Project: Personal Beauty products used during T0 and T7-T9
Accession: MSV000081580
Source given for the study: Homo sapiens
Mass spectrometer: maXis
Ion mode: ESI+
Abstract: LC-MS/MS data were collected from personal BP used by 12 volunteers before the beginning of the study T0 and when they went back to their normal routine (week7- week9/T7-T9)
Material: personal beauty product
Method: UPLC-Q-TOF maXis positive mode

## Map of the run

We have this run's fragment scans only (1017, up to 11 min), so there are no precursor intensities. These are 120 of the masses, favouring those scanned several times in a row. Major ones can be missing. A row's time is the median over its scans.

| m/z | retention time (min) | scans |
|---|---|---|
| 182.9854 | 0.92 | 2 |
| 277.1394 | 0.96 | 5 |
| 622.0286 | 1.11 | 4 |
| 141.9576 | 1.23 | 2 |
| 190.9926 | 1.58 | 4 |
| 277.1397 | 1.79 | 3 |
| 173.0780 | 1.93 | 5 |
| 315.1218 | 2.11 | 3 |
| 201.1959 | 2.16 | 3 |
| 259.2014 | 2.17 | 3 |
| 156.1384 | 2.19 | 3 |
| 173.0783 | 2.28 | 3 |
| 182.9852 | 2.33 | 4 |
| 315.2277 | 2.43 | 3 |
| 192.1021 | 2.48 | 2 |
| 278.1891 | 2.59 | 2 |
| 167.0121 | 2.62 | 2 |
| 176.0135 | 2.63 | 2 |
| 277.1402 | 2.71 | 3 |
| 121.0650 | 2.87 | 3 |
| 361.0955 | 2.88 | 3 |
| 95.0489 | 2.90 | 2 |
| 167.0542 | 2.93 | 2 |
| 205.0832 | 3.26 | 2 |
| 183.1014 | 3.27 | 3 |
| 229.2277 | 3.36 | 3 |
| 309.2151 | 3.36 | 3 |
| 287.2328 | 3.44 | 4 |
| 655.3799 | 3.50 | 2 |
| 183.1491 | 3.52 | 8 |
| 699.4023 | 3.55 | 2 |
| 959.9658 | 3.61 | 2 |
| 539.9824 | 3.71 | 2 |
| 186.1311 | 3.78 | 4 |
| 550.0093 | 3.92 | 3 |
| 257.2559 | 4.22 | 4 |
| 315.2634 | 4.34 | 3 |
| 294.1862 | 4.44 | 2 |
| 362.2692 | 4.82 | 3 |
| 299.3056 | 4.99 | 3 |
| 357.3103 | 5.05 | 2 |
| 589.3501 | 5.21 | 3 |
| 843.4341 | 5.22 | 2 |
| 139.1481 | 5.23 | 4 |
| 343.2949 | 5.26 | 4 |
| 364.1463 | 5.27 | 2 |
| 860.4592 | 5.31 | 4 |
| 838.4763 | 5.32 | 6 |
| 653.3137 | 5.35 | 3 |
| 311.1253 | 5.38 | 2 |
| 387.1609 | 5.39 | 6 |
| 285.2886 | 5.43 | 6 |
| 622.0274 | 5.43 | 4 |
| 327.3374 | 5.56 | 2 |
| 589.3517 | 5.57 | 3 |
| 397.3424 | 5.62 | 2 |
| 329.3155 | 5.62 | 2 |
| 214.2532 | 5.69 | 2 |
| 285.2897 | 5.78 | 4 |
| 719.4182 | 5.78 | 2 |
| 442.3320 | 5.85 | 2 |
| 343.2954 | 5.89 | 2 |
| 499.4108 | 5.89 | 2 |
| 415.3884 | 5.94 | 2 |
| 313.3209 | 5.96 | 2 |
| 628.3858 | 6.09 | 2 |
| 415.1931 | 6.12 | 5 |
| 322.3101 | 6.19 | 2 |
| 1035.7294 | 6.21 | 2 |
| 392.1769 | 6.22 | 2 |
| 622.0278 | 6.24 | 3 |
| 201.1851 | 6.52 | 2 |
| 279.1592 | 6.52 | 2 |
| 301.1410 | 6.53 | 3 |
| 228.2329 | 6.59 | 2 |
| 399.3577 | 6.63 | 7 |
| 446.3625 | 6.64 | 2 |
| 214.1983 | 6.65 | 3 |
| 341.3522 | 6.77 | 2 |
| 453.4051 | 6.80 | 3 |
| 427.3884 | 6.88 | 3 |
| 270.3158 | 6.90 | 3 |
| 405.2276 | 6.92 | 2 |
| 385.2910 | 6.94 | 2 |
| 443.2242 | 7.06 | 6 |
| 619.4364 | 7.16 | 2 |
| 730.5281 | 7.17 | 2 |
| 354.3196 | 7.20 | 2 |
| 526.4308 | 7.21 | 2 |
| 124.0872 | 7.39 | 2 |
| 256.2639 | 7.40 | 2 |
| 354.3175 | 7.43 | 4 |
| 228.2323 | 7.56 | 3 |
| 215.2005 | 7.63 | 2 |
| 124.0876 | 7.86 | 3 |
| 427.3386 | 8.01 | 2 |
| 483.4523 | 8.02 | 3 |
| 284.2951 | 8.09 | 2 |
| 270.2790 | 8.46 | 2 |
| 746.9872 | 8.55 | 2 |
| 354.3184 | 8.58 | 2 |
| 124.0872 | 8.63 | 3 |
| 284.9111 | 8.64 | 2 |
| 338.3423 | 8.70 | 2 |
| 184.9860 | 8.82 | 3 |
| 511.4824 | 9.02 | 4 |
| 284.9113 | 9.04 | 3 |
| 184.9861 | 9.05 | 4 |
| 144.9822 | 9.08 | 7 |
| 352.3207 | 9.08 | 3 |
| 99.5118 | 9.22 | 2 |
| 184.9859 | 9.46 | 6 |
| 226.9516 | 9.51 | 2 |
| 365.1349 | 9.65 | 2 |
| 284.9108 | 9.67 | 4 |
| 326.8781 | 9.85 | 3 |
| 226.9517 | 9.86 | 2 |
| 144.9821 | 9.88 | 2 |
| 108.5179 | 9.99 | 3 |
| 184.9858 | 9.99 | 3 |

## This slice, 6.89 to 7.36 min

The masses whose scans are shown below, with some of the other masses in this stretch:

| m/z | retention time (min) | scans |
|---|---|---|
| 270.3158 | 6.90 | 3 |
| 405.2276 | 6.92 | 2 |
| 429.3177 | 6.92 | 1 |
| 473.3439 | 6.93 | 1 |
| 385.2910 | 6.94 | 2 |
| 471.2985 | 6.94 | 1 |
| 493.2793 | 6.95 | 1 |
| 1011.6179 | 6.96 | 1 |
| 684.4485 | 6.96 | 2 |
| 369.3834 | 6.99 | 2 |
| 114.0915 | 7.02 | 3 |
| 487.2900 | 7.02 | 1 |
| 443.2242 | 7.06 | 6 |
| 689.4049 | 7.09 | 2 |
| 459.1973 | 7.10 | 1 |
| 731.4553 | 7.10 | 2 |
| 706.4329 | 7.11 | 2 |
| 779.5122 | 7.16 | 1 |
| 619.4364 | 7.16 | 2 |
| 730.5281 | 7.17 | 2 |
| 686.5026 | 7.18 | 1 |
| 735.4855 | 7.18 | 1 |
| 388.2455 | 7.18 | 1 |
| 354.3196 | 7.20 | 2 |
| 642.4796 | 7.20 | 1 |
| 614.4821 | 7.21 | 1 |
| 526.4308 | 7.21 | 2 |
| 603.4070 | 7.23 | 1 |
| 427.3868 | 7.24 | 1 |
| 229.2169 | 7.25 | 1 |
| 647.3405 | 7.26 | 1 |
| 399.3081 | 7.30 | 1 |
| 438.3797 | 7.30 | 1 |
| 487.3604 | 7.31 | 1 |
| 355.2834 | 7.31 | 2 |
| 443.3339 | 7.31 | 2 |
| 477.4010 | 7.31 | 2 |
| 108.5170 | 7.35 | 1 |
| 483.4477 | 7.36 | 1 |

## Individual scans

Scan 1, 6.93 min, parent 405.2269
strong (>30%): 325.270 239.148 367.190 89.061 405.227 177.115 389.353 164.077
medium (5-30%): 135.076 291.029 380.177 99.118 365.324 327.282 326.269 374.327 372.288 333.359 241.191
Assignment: Ion formula probably C18H38NaO6S+. Another ion of the same compound would help confirm this.

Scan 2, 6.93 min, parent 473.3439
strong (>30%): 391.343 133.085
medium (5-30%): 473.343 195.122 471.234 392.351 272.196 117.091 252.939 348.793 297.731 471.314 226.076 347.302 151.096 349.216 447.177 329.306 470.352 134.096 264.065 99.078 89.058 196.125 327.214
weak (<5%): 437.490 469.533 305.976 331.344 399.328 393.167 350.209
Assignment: Tentatively Hexaethylene glycol monododecyl ether, CCCCCCCCCCCCOCCOCCOCCOCCOCCOCCO or a related isomer (C24H50O7, [M+Na]+). Another ion of the same compound would help confirm this. Estimated probability 0.51.
Assigned peaks:
- 117.091 = C6H13O2+
- 151.096 = C6H15O4+
- 195.122 = C8H19O5+
- 327.214 = C16H32NaO5+
- 329.306 = C20H41O3+
- 391.343 = C22H47O5+ (C2H3NaO2 lost)
- 473.343 = precursor

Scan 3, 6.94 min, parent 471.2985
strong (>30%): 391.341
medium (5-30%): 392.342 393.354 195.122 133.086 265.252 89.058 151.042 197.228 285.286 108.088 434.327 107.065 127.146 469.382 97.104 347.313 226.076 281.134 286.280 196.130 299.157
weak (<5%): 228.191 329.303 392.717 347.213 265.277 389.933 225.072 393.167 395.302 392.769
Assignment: Tentatively CCCCCCCCCCCCCCOCCOCCOCCOCCOS(=O)(=O)O or a related isomer (C22H46O8S, [M+H]+). Estimated probability 0.66. Class: Organic sulfuric acids and derivatives. A better scan would help confirm this.
Assigned peaks:
- 89.058 = C4H9O2+
- 133.086 = C6H13O3+
- 151.042 = C5H11O3S+
- 195.122 = C8H19O5+
- 329.303 = C20H41O3+
- 347.313 = C20H43O4+
- 391.341 = C22H47O5+ (SO3 lost)

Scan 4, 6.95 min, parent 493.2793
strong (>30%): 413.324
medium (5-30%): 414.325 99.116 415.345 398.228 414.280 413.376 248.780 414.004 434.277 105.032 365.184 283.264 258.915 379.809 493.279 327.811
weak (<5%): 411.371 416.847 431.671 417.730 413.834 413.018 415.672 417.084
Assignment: Appears at about the same time as scan 3, and together they fit one molecule, C22H46O8S, as [M+H]+ there and [M+Na]+ here. Tentatively CCCCCCCCCCCCCCOCCOCCOCCOCCOS(=O)(=O)O or a related isomer (C22H46O8S, [M+Na]+). Another ion of the same compound would help confirm this. Estimated probability 0.52.
Assigned peaks:
- 99.116 = C7H15+
- 283.264 = C18H35O2+
- 413.324 = C22H46NaO5+ (SO3 lost)
- 493.279 = precursor

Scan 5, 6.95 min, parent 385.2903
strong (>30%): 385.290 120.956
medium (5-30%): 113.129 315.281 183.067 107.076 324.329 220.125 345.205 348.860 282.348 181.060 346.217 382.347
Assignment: Ion formula probably C20H42NaO5+. Another ion of the same compound would help confirm this. Some main peaks are unassigned, so the spectrum may be mixed.

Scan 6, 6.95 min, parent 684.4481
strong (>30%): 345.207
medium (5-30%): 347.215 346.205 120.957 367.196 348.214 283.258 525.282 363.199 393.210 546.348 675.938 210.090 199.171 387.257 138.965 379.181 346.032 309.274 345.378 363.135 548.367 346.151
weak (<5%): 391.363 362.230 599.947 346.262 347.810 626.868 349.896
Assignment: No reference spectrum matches. Tentative formulas, best first: C35H67NNaO8S+, score 0.11.

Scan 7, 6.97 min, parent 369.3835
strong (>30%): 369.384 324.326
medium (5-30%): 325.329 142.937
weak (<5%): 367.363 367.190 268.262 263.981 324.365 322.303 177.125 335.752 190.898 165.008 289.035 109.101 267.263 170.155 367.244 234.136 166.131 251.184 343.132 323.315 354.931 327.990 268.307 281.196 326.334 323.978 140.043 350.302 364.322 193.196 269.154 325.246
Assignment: Ion formula probably C23H49N2O+. Estimated probability 0.85.
Possible structures for C23H48N2O [M+H]+ (probability):
- Stearamidopropyl dimethylamine, CCCCCCCCCCCCCCCCCC(=O)NCCCN(C)C: 0.31
- N-[3-(dimethylamino)propyl]-16-methylheptadecanamide, CC(C)CCCCCCCCCCCCCCC(=O)NCCCN(C)C: 0.15
- N-[1-(dimethylamino)propan-2-yl]octadecanamide, CCCCCCCCCCCCCCCCCC(=O)NC(C)CN(C)C: 0.03
- other: 0.51
Assigned peaks:
- 268.262 = C17H34NO+
- 324.326 = C21H42NO+ (C2H7N lost)
- 324.365 = C22H46N+ (CH3NO lost)
- 369.384 = precursor

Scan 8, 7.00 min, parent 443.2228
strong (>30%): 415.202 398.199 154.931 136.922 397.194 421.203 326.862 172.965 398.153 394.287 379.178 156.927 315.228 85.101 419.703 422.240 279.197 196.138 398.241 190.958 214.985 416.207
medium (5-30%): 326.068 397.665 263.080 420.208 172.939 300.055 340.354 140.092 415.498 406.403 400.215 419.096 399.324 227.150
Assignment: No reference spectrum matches. No confident formula. Neutral losses: HNCO to 400.215, CH3NO to 398.199.

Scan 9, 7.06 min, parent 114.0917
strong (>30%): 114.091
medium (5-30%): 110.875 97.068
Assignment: The ion is C6H12NO+. A better scan would help confirm this.

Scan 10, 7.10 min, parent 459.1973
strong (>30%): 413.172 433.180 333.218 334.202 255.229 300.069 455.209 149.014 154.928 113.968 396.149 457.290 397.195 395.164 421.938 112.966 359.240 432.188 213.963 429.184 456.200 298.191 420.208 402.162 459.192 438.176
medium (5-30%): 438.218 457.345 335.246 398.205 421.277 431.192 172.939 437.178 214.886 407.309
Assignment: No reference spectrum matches. No confident formula. Neutral losses: HCN to 432.188, CH2O to 429.184.

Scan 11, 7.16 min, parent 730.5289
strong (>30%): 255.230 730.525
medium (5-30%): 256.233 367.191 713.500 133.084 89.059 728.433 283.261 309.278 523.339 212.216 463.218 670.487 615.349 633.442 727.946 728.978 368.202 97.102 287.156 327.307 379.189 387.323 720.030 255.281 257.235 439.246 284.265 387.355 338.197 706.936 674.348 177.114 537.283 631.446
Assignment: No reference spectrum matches. No confident formula. Neutral losses: NH3 to 713.500.

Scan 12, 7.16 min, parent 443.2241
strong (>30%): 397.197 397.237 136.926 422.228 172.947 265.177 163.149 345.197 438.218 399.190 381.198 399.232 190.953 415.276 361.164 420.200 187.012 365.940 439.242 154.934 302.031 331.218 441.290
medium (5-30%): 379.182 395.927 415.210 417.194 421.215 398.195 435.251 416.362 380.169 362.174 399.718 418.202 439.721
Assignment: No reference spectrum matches. No confident formula. Neutral losses: CO2 to 399.232.

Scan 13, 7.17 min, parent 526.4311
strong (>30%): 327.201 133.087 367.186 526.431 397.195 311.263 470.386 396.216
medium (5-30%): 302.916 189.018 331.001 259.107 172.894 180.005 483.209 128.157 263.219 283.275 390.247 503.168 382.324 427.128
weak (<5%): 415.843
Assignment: Ion formula probably C27H60NO8+. A better scan would help confirm this.

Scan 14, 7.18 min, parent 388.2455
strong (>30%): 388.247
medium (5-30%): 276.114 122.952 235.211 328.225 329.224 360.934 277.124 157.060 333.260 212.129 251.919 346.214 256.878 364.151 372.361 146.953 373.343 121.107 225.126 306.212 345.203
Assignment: Ion formula probably C21H35NNaO4+. Another ion of the same compound would help confirm this.

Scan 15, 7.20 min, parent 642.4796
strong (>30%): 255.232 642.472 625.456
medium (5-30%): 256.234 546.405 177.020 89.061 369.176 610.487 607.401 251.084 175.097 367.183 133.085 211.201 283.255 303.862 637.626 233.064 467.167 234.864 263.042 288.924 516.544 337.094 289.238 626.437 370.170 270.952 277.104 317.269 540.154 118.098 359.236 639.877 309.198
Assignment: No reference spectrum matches. No confident formula. Neutral losses: NH3 to 625.456.

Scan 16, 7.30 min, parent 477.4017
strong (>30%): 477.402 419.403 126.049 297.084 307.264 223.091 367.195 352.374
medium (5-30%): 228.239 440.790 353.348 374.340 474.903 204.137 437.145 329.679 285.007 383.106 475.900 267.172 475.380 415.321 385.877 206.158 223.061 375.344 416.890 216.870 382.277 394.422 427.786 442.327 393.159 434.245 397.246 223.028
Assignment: Ion formula probably C27H54N2NaO3+. Another ion of the same compound would help confirm this. Some main peaks are unassigned, so the spectrum may be mixed.

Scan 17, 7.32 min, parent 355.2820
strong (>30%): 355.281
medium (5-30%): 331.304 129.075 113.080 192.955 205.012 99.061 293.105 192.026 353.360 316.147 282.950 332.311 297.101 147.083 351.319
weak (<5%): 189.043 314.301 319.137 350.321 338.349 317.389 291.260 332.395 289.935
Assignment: Ion formula probably C21H39O4+. A better scan would help confirm this.

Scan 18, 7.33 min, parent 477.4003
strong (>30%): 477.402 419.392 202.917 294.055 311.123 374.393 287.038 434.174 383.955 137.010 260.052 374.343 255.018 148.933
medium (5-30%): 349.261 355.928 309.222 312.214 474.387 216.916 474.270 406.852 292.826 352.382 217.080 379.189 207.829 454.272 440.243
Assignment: Ion formula probably C27H54N2NaO3+. Another ion of the same compound would help confirm this. Some main peaks are unassigned, so the spectrum may be mixed.

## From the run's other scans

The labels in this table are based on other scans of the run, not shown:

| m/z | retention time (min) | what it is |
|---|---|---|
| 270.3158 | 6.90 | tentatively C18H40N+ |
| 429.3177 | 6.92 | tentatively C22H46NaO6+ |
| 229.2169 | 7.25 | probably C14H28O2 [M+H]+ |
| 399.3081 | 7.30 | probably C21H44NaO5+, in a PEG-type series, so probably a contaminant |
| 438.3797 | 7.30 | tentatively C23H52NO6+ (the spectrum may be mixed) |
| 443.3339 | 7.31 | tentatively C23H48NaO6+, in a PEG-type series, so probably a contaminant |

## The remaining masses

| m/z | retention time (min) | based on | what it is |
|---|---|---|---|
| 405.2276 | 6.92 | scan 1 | tentatively C18H38NaO6S+ |
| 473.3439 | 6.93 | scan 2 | tentatively Hexaethylene glycol monododecyl ether or an isomer, C24H50O7 [M+Na]+, usually a lab contaminant |
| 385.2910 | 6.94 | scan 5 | tentatively C20H42NaO5+ (the spectrum may be mixed) |
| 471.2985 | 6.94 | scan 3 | tentatively CCCCCCCCCCCCCCOCCOCCOCCOCCOS(=O)(=O)O or an isomer, C22H46O8S [M+H]+, usually a lab contaminant |
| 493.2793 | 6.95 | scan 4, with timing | probably [M+Na]+ of the molecule that gives 471.2985 (tentatively CCCCCCCCCCCCCCOCCOCCOCCOCCOS(=O)(=O)O or an isomer), usually a lab contaminant |
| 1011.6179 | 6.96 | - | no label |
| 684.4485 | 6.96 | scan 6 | no label |
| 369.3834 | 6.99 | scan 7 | tentatively C23H49N2O+ |
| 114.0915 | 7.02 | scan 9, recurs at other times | probably C6H12NO+ (perhaps background, or a peak's tail) |
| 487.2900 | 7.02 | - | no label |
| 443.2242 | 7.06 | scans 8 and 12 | no label |
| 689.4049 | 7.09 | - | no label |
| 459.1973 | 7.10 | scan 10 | no label |
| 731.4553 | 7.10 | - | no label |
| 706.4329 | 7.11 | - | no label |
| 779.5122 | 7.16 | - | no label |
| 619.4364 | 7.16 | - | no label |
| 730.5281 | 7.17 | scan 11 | no label |
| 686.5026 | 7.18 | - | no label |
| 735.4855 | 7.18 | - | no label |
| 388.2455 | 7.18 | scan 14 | tentatively C21H35NNaO4+ |
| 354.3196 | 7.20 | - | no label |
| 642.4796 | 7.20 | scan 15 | no label |
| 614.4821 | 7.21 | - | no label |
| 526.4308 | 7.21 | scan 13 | tentatively C27H60NO8+ |
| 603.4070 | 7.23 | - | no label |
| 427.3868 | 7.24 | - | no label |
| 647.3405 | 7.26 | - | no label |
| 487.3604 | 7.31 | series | probably an ethoxylated polymer, one of a series with steps of C2H4O |
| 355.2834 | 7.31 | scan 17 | tentatively C21H39O4+, in a PEG-type series, so probably a contaminant |
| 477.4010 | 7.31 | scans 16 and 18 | tentatively C27H54N2NaO3+ (the spectrum may be mixed) |
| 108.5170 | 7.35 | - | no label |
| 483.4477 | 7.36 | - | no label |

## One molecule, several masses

- At 6.94 min, 2 masses probably come from one molecule, tentatively CCCCCCCCCCCCCCOCCOCCOCCOCCOS(=O)(=O)O or an isomer (C22H46O8S), usually a lab contaminant: 471.2985 [M+H]+ and 493.2793 [M+Na]+.